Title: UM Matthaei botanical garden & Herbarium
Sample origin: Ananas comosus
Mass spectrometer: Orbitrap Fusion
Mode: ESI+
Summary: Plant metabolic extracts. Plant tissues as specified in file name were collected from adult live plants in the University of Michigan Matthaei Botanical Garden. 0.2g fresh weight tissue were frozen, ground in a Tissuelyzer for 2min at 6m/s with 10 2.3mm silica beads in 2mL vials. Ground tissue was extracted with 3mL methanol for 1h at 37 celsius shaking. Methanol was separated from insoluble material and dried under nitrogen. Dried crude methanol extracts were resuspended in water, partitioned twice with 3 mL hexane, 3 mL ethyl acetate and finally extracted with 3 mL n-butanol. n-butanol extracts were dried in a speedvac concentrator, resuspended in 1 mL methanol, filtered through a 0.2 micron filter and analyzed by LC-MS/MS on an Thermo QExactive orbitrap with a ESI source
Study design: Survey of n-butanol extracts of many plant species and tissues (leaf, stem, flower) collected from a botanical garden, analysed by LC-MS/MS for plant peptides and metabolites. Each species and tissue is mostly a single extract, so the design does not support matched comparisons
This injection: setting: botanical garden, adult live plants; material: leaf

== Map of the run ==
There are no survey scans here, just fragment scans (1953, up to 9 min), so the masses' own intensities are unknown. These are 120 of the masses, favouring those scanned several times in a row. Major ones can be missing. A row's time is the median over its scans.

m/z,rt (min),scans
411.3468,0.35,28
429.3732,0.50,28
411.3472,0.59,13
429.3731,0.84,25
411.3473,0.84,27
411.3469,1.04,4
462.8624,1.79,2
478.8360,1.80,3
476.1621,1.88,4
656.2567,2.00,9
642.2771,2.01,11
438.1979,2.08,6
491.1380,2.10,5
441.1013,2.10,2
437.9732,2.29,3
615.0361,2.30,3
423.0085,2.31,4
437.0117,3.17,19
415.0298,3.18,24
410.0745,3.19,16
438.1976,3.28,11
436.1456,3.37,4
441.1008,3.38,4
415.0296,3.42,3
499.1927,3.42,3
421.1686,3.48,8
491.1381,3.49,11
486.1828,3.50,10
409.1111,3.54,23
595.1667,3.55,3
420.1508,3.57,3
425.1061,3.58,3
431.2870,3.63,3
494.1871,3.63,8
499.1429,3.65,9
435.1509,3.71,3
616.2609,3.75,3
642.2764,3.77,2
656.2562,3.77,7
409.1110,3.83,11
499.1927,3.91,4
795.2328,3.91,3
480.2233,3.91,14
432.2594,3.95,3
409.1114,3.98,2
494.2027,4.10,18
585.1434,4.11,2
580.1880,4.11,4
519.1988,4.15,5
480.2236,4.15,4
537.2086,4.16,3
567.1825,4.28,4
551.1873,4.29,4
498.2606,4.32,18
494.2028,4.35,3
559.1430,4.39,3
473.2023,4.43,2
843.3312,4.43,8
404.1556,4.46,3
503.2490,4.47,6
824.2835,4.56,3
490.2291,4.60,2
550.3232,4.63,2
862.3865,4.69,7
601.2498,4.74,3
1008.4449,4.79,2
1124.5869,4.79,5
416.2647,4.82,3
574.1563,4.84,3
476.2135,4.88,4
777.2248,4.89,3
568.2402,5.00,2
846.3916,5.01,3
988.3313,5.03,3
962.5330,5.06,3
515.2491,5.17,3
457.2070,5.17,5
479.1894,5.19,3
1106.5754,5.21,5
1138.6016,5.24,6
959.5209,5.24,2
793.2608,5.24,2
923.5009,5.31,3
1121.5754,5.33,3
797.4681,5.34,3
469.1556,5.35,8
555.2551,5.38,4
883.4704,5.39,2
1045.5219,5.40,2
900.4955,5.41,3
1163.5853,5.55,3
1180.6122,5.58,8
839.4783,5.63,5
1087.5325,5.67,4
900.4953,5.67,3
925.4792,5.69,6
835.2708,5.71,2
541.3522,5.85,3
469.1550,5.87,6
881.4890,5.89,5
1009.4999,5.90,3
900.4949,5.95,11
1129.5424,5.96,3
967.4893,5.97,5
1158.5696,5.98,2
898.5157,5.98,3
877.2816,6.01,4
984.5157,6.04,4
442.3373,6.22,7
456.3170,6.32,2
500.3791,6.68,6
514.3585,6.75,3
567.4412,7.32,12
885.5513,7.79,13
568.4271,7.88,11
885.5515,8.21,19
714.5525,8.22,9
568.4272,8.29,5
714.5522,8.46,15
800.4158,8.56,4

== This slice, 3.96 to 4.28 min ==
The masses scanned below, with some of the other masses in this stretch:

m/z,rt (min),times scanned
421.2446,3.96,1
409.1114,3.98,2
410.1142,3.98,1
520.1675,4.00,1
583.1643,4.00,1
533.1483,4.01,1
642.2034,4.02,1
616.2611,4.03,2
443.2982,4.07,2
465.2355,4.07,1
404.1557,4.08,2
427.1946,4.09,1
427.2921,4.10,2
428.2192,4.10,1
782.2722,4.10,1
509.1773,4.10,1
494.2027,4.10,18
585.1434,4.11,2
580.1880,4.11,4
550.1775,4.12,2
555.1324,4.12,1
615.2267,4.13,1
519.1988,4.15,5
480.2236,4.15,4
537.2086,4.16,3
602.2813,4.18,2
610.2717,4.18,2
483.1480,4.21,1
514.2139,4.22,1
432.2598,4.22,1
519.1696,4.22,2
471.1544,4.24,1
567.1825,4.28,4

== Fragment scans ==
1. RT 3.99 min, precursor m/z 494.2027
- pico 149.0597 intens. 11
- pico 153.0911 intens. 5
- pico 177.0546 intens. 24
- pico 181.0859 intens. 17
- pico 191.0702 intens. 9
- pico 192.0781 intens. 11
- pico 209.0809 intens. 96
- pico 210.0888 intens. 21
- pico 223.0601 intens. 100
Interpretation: Ion C24H32NO10+, likely [M+NH4]+ of C24H28O10; structure open.
Annotated peaks:
  223.0601 C11H11O5+
  210.0888 C11H14O4+•
  209.0809 C11H13O4+
  192.0781 C11H12O3+•
  191.0702 C11H11O3+
  181.0859 C10H13O3+
  177.0546 C10H9O3+
  153.0911 C9H13O2+
  149.0597 C9H9O2+
Chance of each structure for C24H28O10 [M+NH4]+:
  COc1cc(C(=O)C(COC(C)=O)Oc2c(OC)cc(C)cc2OC)cc(OC)c1OC(C)=O: 8%
  COc1cc(C(OC(C)=O)C(C)Oc2c(OC)cc(C=CC(=O)O)cc2OC)cc(OC)c1O (in silico): 4%
  something else: 88%

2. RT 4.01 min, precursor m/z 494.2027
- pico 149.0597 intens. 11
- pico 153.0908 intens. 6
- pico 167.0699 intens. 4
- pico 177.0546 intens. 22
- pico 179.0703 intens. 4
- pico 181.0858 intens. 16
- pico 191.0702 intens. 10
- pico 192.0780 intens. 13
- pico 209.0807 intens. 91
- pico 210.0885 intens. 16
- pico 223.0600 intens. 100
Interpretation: Ion C24H32NO10+, likely [M+NH4]+ of C24H28O10; structure open.
Annotated peaks:
  223.0600 C11H11O5+
  210.0885 C11H14O4+•
  209.0807 C11H13O4+
  192.0780 C11H12O3+•
  191.0702 C11H11O3+
  181.0858 C10H13O3+
  179.0703 C10H11O3+
  177.0546 C10H9O3+
  167.0699 C9H11O3+
  153.0908 C9H13O2+
  149.0597 C9H9O2+
Chance of each structure for C24H28O10 [M+NH4]+:
  COc1cc(C(=O)C(COC(C)=O)Oc2c(OC)cc(C)cc2OC)cc(OC)c1OC(C)=O: 8%
  COc1cc(C(OC(C)=O)C(C)Oc2c(OC)cc(C=CC(=O)O)cc2OC)cc(OC)c1O (in silico): 4%
  something else: 88%

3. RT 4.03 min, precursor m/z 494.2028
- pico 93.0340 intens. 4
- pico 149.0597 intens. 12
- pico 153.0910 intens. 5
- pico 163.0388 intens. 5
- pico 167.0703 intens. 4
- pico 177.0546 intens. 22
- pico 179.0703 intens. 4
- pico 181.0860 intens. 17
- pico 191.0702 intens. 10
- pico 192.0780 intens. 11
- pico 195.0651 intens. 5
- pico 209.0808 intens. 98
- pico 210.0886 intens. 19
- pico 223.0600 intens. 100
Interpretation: Ion C24H32NO10+, likely [M+NH4]+ of C24H28O10; structure open.
Annotated peaks:
  223.0600 C11H11O5+
  210.0886 C11H14O4+•
  209.0808 C11H13O4+
  195.0651 C10H11O4+
  192.0780 C11H12O3+•
  191.0702 C11H11O3+
  181.0860 C10H13O3+
  179.0703 C10H11O3+
  177.0546 C10H9O3+
  167.0703 C9H11O3+
  163.0388 C9H7O3+
  153.0910 C9H13O2+
  149.0597 C9H9O2+
  93.0340 C6H5O+
Chance of each structure for C24H28O10 [M+NH4]+:
  COc1cc(C(=O)C(COC(C)=O)Oc2c(OC)cc(C)cc2OC)cc(OC)c1OC(C)=O: 8%
  COc1cc(C(OC(C)=O)C(C)Oc2c(OC)cc(C=CC(=O)O)cc2OC)cc(OC)c1O (in silico): 4%
  something else: 88%

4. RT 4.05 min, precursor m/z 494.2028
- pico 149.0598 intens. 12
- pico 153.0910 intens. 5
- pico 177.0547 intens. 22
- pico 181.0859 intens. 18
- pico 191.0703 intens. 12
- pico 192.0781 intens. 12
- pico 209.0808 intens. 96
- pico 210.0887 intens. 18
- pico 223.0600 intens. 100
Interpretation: Ion C24H32NO10+, likely [M+NH4]+ of C24H28O10; structure open.
Annotated peaks:
  223.0600 C11H11O5+
  210.0887 C11H14O4+•
  209.0808 C11H13O4+
  192.0781 C11H12O3+•
  191.0703 C11H11O3+
  181.0859 C10H13O3+
  177.0547 C10H9O3+
  153.0910 C9H13O2+
  149.0598 C9H9O2+
Chance of each structure for C24H28O10 [M+NH4]+:
  COc1cc(C(=O)C(COC(C)=O)Oc2c(OC)cc(C)cc2OC)cc(OC)c1OC(C)=O: 8%
  COc1cc(C(OC(C)=O)C(C)Oc2c(OC)cc(C=CC(=O)O)cc2OC)cc(OC)c1O (in silico): 4%
  something else: 88%

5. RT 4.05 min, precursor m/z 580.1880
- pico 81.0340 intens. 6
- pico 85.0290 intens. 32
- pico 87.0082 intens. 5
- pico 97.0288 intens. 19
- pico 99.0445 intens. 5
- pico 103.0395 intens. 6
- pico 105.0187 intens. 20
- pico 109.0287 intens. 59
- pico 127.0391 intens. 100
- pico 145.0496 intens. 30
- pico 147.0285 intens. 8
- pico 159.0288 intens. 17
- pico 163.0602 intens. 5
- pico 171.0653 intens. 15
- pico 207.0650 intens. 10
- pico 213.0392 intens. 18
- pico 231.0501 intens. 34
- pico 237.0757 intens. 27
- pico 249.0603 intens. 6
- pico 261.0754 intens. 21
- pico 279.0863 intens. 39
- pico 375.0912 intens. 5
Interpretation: Composition C23H34NO16+; not identified further.
Annotated peaks:
  375.0912 C15H19O11+
  279.0863 C14H15O6+
  261.0754 C14H13O5+
  249.0603 C9H13O8+
  237.0757 C12H13O5+
  231.0501 C9H11O7+
  213.0392 C9H9O6+
  207.0650 C11H11O4+
  171.0653 C8H11O4+
  163.0602 C6H11O5+
  159.0288 C6H7O5+
  147.0285 C5H7O5+
  145.0496 C6H9O4+
  109.0287 C6H5O2+
  105.0187 C3H5O4+
  103.0395 C4H7O3+
  99.0445 C5H7O2+
  97.0288 C5H5O2+
  87.0082 C3H3O3+
  85.0290 C4H5O2+
  81.0340 C5H5O+

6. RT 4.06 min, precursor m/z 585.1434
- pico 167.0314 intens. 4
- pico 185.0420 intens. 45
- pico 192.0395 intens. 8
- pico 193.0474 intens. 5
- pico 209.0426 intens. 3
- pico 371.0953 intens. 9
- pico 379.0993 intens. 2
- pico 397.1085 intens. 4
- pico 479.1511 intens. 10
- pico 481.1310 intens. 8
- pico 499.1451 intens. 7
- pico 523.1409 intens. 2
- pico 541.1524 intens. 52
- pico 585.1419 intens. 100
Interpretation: Mass differences fit CO2 to 541.1524, C3H2O3 to 499.1451. No formula scored well. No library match.

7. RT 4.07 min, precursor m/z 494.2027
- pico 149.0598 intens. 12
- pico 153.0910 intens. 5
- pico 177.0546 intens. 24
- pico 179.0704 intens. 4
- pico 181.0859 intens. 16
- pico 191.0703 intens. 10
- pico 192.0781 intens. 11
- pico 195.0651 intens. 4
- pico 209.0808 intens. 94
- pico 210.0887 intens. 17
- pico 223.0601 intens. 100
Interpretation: Ion C24H32NO10+, likely [M+NH4]+ of C24H28O10; structure open.
Annotated peaks:
  223.0601 C11H11O5+
  210.0887 C11H14O4+•
  209.0808 C11H13O4+
  195.0651 C10H11O4+
  192.0781 C11H12O3+•
  191.0703 C11H11O3+
  181.0859 C10H13O3+
  179.0704 C10H11O3+
  177.0546 C10H9O3+
  153.0910 C9H13O2+
  149.0598 C9H9O2+
Chance of each structure for C24H28O10 [M+NH4]+:
  COc1cc(C(=O)C(COC(C)=O)Oc2c(OC)cc(C)cc2OC)cc(OC)c1OC(C)=O: 8%
  COc1cc(C(OC(C)=O)C(C)Oc2c(OC)cc(C=CC(=O)O)cc2OC)cc(OC)c1O (in silico): 4%
  something else: 88%

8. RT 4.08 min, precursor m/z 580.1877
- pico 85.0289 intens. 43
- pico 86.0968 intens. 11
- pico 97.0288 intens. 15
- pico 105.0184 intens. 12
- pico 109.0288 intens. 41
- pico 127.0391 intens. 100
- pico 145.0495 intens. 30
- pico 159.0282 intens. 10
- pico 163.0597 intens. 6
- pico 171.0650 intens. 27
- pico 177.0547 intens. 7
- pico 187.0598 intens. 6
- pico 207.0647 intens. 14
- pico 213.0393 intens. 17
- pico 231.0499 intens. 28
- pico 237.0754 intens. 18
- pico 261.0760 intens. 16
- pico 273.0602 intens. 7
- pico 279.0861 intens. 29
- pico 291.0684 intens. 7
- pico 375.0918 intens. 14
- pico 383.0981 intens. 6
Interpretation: Composition C23H34NO16+; not identified further.
Annotated peaks:
  383.0981 C17H19O10+
  375.0918 C15H19O11+
  279.0861 C14H15O6+
  273.0602 C11H13O8+
  261.0760 C14H13O5+
  237.0754 C12H13O5+
  231.0499 C9H11O7+
  213.0393 C9H9O6+
  207.0647 C11H11O4+
  187.0598 C8H11O5+
  177.0547 C10H9O3+
  171.0650 C8H11O4+
  163.0597 C6H11O5+
  159.0282 C6H7O5+
  145.0495 C6H9O4+
  109.0288 C6H5O2+
  105.0184 C3H5O4+
  97.0288 C5H5O2+
  85.0289 C4H5O2+

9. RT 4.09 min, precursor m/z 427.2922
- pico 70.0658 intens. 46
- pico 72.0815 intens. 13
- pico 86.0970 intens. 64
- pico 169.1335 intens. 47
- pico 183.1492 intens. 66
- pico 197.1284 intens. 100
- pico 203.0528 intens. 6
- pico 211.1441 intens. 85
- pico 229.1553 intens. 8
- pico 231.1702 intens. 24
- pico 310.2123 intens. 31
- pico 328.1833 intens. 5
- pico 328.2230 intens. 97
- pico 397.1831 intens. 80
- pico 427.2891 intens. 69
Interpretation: Ion C21H39N4O5+, likely [M+H]+ of C21H38N4O5; structure open.
Annotated peaks:
  427.2891 C21H39N4O5+ precursor
  328.2230 C16H30N3O4+ (loss of C5H9NO)
  310.2123 C16H28N3O3+
  231.1702 C11H23N2O3+
  229.1553 C11H21N2O3+
  211.1441 C11H19N2O2+
  197.1284 C10H17N2O2+
  183.1492 C10H19N2O+
  169.1335 C9H17N2O+
  86.0970 C5H12N+
  72.0815 C4H10N+
  70.0658 C4H8N+

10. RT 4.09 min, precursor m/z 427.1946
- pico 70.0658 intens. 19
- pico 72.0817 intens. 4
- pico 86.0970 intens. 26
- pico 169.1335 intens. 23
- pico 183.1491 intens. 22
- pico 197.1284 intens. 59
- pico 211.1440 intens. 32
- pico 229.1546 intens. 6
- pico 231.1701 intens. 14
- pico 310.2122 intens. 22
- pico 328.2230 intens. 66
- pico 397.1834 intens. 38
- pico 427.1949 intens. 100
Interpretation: Mass differences fit CH2O to 397.1834. Low-mass fragments fit 86.0970 C5H12N+, 72.0817 C4H10N+, 70.0658 C4H8N+. Possible markers: 86.0970 (leucine or isoleucine immonium), 70.0658 (proline immonium). No formula scored well. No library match.

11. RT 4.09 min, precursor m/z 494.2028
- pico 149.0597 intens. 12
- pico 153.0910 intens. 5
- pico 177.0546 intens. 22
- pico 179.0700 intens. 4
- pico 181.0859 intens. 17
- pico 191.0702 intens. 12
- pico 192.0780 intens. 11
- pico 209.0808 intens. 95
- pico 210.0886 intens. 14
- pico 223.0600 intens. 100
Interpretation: Ion C24H32NO10+, likely [M+NH4]+ of C24H28O10; structure open.
Annotated peaks:
  223.0600 C11H11O5+
  210.0886 C11H14O4+•
  209.0808 C11H13O4+
  192.0780 C11H12O3+•
  191.0702 C11H11O3+
  181.0859 C10H13O3+
  179.0700 C10H11O3+
  177.0546 C10H9O3+
  153.0910 C9H13O2+
  149.0597 C9H9O2+
Chance of each structure for C24H28O10 [M+NH4]+:
  COc1cc(C(=O)C(COC(C)=O)Oc2c(OC)cc(C)cc2OC)cc(OC)c1OC(C)=O: 8%
  COc1cc(C(OC(C)=O)C(C)Oc2c(OC)cc(C=CC(=O)O)cc2OC)cc(OC)c1O (in silico): 4%
  something else: 88%

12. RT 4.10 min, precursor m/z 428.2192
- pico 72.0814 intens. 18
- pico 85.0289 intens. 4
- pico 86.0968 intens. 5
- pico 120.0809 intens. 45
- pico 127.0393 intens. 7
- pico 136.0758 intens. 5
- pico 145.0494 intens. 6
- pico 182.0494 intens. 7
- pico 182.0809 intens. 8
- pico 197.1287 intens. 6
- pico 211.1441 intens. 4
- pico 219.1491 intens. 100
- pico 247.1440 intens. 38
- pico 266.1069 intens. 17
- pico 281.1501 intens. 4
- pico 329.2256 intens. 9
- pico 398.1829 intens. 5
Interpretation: Ion C23H30N3O5+, likely [M+H]+ of C23H29N3O5; structure open.
Annotated peaks:
  281.1501 C14H21N2O4+
  247.1440 C14H19N2O2+
  219.1491 C13H19N2O+
  211.1441 C11H19N2O2+
  197.1287 C10H17N2O2+
  182.0809 C9H12NO3+
  145.0494 C6H9O4+
  136.0758 C8H10NO+
  120.0809 C8H10N+
  86.0968 C5H12N+
  85.0289 C4H5O2+
  72.0814 C4H10N+
Chance of each structure for C23H29N3O5 [M+H]+:
  Val-Phe-Tyr, CC(C)C(N)C(=O)NC(Cc1ccccc1)C(=O)NC(Cc1ccc(O)cc1)C(=O)O: 21%
  Phe-Val-Tyr, CC(C)C(NC(=O)C(N)Cc1ccccc1)C(=O)NC(Cc1ccc(O)cc1)C(=O)O: 20%
  CCCC(NC(=O)C(N)Cc1ccccc1)C(=O)NC(Cc1ccc(O)cc1)C(=O)O (in silico): 3%
  something else: 56%

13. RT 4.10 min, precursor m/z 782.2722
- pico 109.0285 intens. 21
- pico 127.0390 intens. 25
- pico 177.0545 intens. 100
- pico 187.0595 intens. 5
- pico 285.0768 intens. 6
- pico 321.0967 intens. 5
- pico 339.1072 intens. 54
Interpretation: Ion C32H48NO21+, likely [M+NH4]+ of C32H44O21; structure open. Likely class: Cinnamic acids and derivatives.
Annotated peaks:
  339.1072 C16H19O8+
  321.0967 C16H17O7+
  285.0768 C16H13O5+
  187.0595 C8H11O5+
  177.0545 C10H9O3+
  109.0285 C6H5O2+

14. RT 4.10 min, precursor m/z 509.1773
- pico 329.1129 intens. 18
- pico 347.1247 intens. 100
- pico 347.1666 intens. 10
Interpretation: Mass differences fit C6H10O5 to 347.1247, C6H12O6 to 329.1129. No formula scored well. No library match.

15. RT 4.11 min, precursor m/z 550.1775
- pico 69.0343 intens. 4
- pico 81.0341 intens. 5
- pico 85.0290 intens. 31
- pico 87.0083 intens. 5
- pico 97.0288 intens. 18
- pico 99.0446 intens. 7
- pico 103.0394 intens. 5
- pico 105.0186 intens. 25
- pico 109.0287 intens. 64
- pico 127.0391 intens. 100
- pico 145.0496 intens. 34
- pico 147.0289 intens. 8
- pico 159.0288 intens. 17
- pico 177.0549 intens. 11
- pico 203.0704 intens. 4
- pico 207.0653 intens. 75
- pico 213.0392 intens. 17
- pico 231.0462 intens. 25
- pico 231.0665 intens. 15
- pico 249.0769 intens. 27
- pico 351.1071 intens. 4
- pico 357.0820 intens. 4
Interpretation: Ion C22H32NO15+, likely [M+NH4]+ of C22H28O15; structure open. Likely class: Organooxygen compounds.
Annotated peaks:
  357.0820 C15H17O10+
  351.1071 C17H19O8+
  249.0769 C13H13O5+
  231.0665 C13H11O4+
  213.0392 C9H9O6+
  207.0653 C11H11O4+
  203.0704 C12H11O3+
  177.0549 C10H9O3+
  159.0288 C6H7O5+
  147.0289 C5H7O5+
  145.0496 C6H9O4+
  109.0287 C6H5O2+
  105.0186 C3H5O4+
  103.0394 C4H7O3+
  99.0446 C5H7O2+
  97.0288 C5H5O2+
  87.0083 C3H3O3+
  85.0290 C4H5O2+
  81.0341 C5H5O+
  69.0343 C4H5O+

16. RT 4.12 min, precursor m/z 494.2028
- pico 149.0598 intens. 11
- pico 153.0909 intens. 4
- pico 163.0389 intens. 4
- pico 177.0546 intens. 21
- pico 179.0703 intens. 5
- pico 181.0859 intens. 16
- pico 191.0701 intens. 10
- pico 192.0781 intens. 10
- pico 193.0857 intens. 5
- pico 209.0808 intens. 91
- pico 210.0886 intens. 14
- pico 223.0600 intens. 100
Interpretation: Ion C24H32NO10+, likely [M+NH4]+ of C24H28O10; structure open.
Annotated peaks:
  223.0600 C11H11O5+
  210.0886 C11H14O4+•
  209.0808 C11H13O4+
  193.0857 C11H13O3+
  191.0701 C11H11O3+
  181.0859 C10H13O3+
  179.0703 C10H11O3+
  177.0546 C10H9O3+
  163.0389 C9H7O3+
  153.0909 C9H13O2+
  149.0598 C9H9O2+
Chance of each structure for C24H28O10 [M+NH4]+:
  COc1cc(C(=O)C(COC(C)=O)Oc2c(OC)cc(C)cc2OC)cc(OC)c1OC(C)=O: 8%
  COc1cc(C(OC(C)=O)C(C)Oc2c(OC)cc(C=CC(=O)O)cc2OC)cc(OC)c1O (in silico): 4%
  something else: 88%

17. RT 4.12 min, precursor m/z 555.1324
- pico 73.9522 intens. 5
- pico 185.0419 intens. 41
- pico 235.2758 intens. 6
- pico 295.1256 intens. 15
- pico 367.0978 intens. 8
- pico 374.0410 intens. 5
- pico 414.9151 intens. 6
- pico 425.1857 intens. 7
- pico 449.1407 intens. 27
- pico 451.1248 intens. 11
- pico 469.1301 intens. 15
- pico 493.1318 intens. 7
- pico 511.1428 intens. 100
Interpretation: Appears at about the same time as scan 15, and together they fit one molecule, C22H28O15, as [M+NH4]+ there and [M+Na]+ here. Without that clue: Ion formula probably C24H27O15+. This scan alone may not settle the call.
Annotated peaks:
  511.1428 C23H27O13+ (loss of CO2)
  451.1248 C21H23O11+

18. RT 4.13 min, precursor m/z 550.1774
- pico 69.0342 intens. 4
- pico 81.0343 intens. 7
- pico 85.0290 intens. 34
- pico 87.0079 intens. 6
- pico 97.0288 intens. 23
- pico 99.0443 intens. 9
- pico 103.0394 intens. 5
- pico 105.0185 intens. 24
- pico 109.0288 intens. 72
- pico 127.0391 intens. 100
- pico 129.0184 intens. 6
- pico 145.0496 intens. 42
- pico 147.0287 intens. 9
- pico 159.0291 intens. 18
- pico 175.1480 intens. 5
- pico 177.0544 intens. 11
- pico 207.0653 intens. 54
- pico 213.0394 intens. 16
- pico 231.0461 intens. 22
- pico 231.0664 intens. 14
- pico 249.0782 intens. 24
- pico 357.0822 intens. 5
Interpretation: Composition C22H32NO15+; not identified further. Likely class: Organooxygen compounds.
Annotated peaks:
  357.0822 C15H17O10+
  249.0782 C16H11NO2+•
  231.0664 C13H11O4+
  213.0394 C9H9O6+
  207.0653 C11H11O4+
  177.0544 C10H9O3+
  175.1480 C13H19+
  159.0291 C6H7O5+
  147.0287 C5H7O5+
  145.0496 C6H9O4+
  129.0184 C5H5O4+
  109.0288 C6H5O2+
  105.0185 C3H5O4+
  103.0394 C4H7O3+
  99.0443 C5H7O2+
  97.0288 C5H5O2+
  87.0079 C3H3O3+
  85.0290 C4H5O2+
  81.0343 C5H5O+
  69.0342 C4H5O+

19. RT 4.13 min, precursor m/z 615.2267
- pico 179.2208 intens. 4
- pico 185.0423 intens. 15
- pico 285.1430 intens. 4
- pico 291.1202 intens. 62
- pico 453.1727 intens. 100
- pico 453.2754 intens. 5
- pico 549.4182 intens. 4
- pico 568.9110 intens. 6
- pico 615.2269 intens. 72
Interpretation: Ion formula probably C26H40NaO15+.
Annotated peaks:
  615.2269 C26H40NaO15+ precursor
  453.1727 C20H30NaO10+
  291.1202 C14H20NaO5+
  185.0423 C6H10NaO5+

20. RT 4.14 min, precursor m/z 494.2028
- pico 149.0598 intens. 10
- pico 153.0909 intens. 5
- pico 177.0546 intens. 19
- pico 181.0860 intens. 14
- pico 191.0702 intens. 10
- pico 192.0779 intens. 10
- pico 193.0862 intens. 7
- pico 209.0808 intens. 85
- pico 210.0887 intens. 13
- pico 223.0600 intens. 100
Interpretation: Ion C24H32NO10+, likely [M+NH4]+ of C24H28O10; structure open.
Annotated peaks:
  223.0600 C11H11O5+
  210.0887 C11H14O4+•
  209.0808 C11H13O4+
  193.0862 C11H13O3+
  191.0702 C11H11O3+
  181.0860 C10H13O3+
  177.0546 C10H9O3+
  153.0909 C9H13O2+
  149.0598 C9H9O2+
Chance of each structure for C24H28O10 [M+NH4]+:
  COc1cc(C(=O)C(COC(C)=O)Oc2c(OC)cc(C)cc2OC)cc(OC)c1OC(C)=O: 8%
  COc1cc(C(OC(C)=O)C(C)Oc2c(OC)cc(C=CC(=O)O)cc2OC)cc(OC)c1O (in silico): 4%
  something else: 88%

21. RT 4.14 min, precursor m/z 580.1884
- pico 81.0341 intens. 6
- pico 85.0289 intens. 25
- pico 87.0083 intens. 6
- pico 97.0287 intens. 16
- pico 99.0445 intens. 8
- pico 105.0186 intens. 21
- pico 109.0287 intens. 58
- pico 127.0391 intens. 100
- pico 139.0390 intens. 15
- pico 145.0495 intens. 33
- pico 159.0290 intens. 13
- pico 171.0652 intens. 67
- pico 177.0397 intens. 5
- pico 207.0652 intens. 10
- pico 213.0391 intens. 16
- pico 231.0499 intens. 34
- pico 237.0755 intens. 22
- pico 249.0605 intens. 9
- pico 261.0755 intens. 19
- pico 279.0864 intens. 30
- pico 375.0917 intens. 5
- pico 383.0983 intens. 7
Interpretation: Ion C23H34NO16+, likely [M+NH4]+ of C23H30O16; structure open.
Annotated peaks:
  383.0983 C17H19O10+
  375.0917 C15H19O11+
  279.0864 C14H15O6+
  261.0755 C14H13O5+
  249.0605 C9H13O8+
  237.0755 C12H13O5+
  231.0499 C9H11O7+
  213.0391 C9H9O6+
  207.0652 C11H11O4+
  177.0397 C6H9O6+
  171.0652 C8H11O4+
  159.0290 C6H7O5+
  145.0495 C6H9O4+
  139.0390 C7H7O3+
  109.0287 C6H5O2+
  105.0186 C3H5O4+
  99.0445 C5H7O2+
  97.0287 C5H5O2+
  87.0083 C3H3O3+
  85.0289 C4H5O2+
  81.0341 C5H5O+

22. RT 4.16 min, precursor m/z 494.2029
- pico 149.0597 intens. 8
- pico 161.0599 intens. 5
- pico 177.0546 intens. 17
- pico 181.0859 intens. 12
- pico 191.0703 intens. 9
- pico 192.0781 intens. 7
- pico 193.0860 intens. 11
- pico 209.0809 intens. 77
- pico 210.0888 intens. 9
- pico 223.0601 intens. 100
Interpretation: Ion C24H32NO10+, likely [M+NH4]+ of C24H28O10; structure open.
Annotated peaks:
  223.0601 C11H11O5+
  209.0809 C11H13O4+
  193.0860 C11H13O3+
  191.0703 C11H11O3+
  181.0859 C10H13O3+
  177.0546 C10H9O3+
  161.0599 C10H9O2+
  149.0597 C9H9O2+
Chance of each structure for C24H28O10 [M+NH4]+:
  COc1cc(C(=O)C(COC(C)=O)Oc2c(OC)cc(C)cc2OC)cc(OC)c1OC(C)=O: 8%
  COc1cc(C(OC(C)=O)C(C)Oc2c(OC)cc(C=CC(=O)O)cc2OC)cc(OC)c1O (in silico): 4%
  something else: 88%

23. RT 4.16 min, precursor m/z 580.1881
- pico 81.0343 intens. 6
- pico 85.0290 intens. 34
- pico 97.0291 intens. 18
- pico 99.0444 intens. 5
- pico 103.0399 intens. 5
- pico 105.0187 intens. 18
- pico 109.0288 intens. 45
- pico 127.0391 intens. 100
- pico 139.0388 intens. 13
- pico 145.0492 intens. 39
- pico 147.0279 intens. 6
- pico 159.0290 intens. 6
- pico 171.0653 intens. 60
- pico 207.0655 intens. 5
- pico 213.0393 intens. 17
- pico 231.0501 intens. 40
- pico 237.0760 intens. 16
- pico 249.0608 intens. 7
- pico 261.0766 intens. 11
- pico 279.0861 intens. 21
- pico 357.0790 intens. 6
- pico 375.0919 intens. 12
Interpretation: Ion C23H34NO16+, likely [M+NH4]+ of C23H30O16; structure open.
Annotated peaks:
  375.0919 C15H19O11+
  279.0861 C14H15O6+
  261.0766 C14H13O5+
  249.0608 C9H13O8+
  237.0760 C12H13O5+
  231.0501 C9H11O7+
  213.0393 C9H9O6+
  207.0655 C11H11O4+
  171.0653 C8H11O4+
  159.0290 C6H7O5+
  145.0492 C6H9O4+
  139.0388 C7H7O3+
  109.0288 C6H5O2+
  105.0187 C3H5O4+
  103.0399 C4H7O3+
  99.0444 C5H7O2+
  97.0291 C5H5O2+
  85.0290 C4H5O2+
  81.0343 C5H5O+

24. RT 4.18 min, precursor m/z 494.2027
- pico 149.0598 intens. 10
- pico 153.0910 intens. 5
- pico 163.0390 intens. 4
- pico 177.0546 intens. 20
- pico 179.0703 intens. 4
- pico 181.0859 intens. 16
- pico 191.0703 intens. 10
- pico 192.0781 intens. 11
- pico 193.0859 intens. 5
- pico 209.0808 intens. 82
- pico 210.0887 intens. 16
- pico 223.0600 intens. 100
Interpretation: Ion C24H32NO10+, likely [M+NH4]+ of C24H28O10; structure open.
Annotated peaks:
  223.0600 C11H11O5+
  210.0887 C11H14O4+•
  209.0808 C11H13O4+
  193.0859 C11H13O3+
  192.0781 C11H12O3+•
  191.0703 C11H11O3+
  181.0859 C10H13O3+
  179.0703 C10H11O3+
  177.0546 C10H9O3+
  163.0390 C9H7O3+
  153.0910 C9H13O2+
  149.0598 C9H9O2+
Chance of each structure for C24H28O10 [M+NH4]+:
  COc1cc(C(=O)C(COC(C)=O)Oc2c(OC)cc(C)cc2OC)cc(OC)c1OC(C)=O: 8%
  COc1cc(C(OC(C)=O)C(C)Oc2c(OC)cc(C=CC(=O)O)cc2OC)cc(OC)c1O (in silico): 4%
  something else: 88%

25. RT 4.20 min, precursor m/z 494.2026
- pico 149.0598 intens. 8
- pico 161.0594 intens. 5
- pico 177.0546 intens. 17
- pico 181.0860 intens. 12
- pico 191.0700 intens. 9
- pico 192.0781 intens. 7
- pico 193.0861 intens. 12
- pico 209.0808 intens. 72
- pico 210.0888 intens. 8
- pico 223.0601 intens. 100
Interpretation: Ion C24H32NO10+, likely [M+NH4]+ of C24H28O10; structure open.
Annotated peaks:
  223.0601 C11H11O5+
  209.0808 C11H13O4+
  193.0861 C11H13O3+
  191.0700 C11H11O3+
  181.0860 C10H13O3+
  177.0546 C10H9O3+
  161.0594 C10H9O2+
  149.0598 C9H9O2+
Chance of each structure for C24H28O10 [M+NH4]+:
  COc1cc(C(=O)C(COC(C)=O)Oc2c(OC)cc(C)cc2OC)cc(OC)c1OC(C)=O: 8%
  COc1cc(C(OC(C)=O)C(C)Oc2c(OC)cc(C=CC(=O)O)cc2OC)cc(OC)c1O (in silico): 4%
  something else: 88%

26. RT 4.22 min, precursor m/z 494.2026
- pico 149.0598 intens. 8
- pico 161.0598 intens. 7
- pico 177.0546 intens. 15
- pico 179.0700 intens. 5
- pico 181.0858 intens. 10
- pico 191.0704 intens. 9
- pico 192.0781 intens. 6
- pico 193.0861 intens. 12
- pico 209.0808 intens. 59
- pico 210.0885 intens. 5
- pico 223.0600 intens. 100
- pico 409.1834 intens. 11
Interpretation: Ion C24H32NO10+, likely [M+NH4]+ of C24H28O10; structure open.
Annotated peaks:
  223.0600 C11H11O5+
  209.0808 C11H13O4+
  193.0861 C11H13O3+
  191.0704 C11H11O3+
  181.0858 C10H13O3+
  179.0700 C10H11O3+
  177.0546 C10H9O3+
  161.0598 C10H9O2+
  149.0598 C9H9O2+
Chance of each structure for C24H28O10 [M+NH4]+:
  COc1cc(C(=O)C(COC(C)=O)Oc2c(OC)cc(C)cc2OC)cc(OC)c1OC(C)=O: 8%
  COc1cc(C(OC(C)=O)C(C)Oc2c(OC)cc(C=CC(=O)O)cc2OC)cc(OC)c1O (in silico): 4%
  something else: 88%

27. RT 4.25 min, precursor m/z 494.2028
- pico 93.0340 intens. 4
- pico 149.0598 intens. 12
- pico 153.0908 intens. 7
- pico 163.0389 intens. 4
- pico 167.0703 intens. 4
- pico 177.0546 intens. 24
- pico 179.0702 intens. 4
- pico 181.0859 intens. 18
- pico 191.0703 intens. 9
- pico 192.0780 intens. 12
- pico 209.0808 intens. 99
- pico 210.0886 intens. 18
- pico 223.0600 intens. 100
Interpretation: Ion C24H32NO10+, likely [M+NH4]+ of C24H28O10; structure open.
Annotated peaks:
  223.0600 C11H11O5+
  210.0886 C11H14O4+•
  209.0808 C11H13O4+
  192.0780 C11H12O3+•
  191.0703 C11H11O3+
  181.0859 C10H13O3+
  179.0702 C10H11O3+
  177.0546 C10H9O3+
  167.0703 C9H11O3+
  163.0389 C9H7O3+
  153.0908 C9H13O2+
  149.0598 C9H9O2+
  93.0340 C6H5O+
Chance of each structure for C24H28O10 [M+NH4]+:
  COc1cc(C(=O)C(COC(C)=O)Oc2c(OC)cc(C)cc2OC)cc(OC)c1OC(C)=O: 8%
  COc1cc(C(OC(C)=O)C(C)Oc2c(OC)cc(C=CC(=O)O)cc2OC)cc(OC)c1O (in silico): 4%
  something else: 88%

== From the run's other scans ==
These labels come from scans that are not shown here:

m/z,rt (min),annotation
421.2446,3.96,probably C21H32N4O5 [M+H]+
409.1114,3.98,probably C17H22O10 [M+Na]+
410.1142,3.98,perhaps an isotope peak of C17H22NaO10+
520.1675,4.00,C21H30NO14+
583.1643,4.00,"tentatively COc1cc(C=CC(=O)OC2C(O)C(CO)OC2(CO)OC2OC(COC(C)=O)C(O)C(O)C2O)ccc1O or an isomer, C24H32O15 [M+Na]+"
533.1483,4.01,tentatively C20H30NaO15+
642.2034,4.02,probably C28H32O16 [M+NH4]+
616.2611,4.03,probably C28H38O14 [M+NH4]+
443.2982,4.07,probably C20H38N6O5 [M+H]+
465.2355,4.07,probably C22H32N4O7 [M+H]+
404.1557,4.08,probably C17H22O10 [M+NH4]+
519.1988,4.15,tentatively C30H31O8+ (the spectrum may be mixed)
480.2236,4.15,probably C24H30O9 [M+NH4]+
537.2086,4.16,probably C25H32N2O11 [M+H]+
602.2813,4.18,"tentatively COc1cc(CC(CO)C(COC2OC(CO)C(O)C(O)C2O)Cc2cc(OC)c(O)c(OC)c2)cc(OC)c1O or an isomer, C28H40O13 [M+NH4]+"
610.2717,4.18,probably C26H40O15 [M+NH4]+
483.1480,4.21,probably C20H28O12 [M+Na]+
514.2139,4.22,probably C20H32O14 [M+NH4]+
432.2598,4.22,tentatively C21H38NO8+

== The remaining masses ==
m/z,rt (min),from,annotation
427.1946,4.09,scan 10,unknown
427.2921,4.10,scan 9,probably C21H38N4O5 [M+H]+
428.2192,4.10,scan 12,probably C23H29N3O5 [M+H]+
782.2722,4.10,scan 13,probably C32H44O21 [M+NH4]+
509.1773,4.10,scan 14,unknown
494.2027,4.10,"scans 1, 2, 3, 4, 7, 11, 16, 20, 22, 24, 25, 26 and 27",probably C24H28O10 [M+NH4]+
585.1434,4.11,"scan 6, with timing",probably [M+Na]+ of the molecule that gives 580.1880 (C23H30O16)
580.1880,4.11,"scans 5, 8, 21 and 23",probably C23H30O16 [M+NH4]+
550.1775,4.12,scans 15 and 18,probably C22H28O15 [M+NH4]+
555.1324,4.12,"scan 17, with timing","tentatively C24H27O15+, though it may just be [M+Na]+ of the molecule that gives 550.1775 (C22H28O15)"
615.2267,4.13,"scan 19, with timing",probably [M+Na]+ of the molecule that gives 610.2717 (C26H40O15)
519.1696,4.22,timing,probably [M+Na]+ of the molecule that gives 514.2139 (C20H32O14)
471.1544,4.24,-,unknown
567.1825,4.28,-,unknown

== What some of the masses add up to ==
- At 4.11 min, 2 masses probably come from one molecule, C23H30O16: 580.1880 [M+NH4]+ and 585.1434 [M+Na]+.
- At 4.18 min, 2 masses probably come from one molecule, C26H40O15: 610.2717 [M+NH4]+ and 615.2267 [M+Na]+.
- At 4.22 min, 2 masses probably come from one molecule, C20H32O14: 514.2139 [M+NH4]+ and 519.1696 [M+Na]+.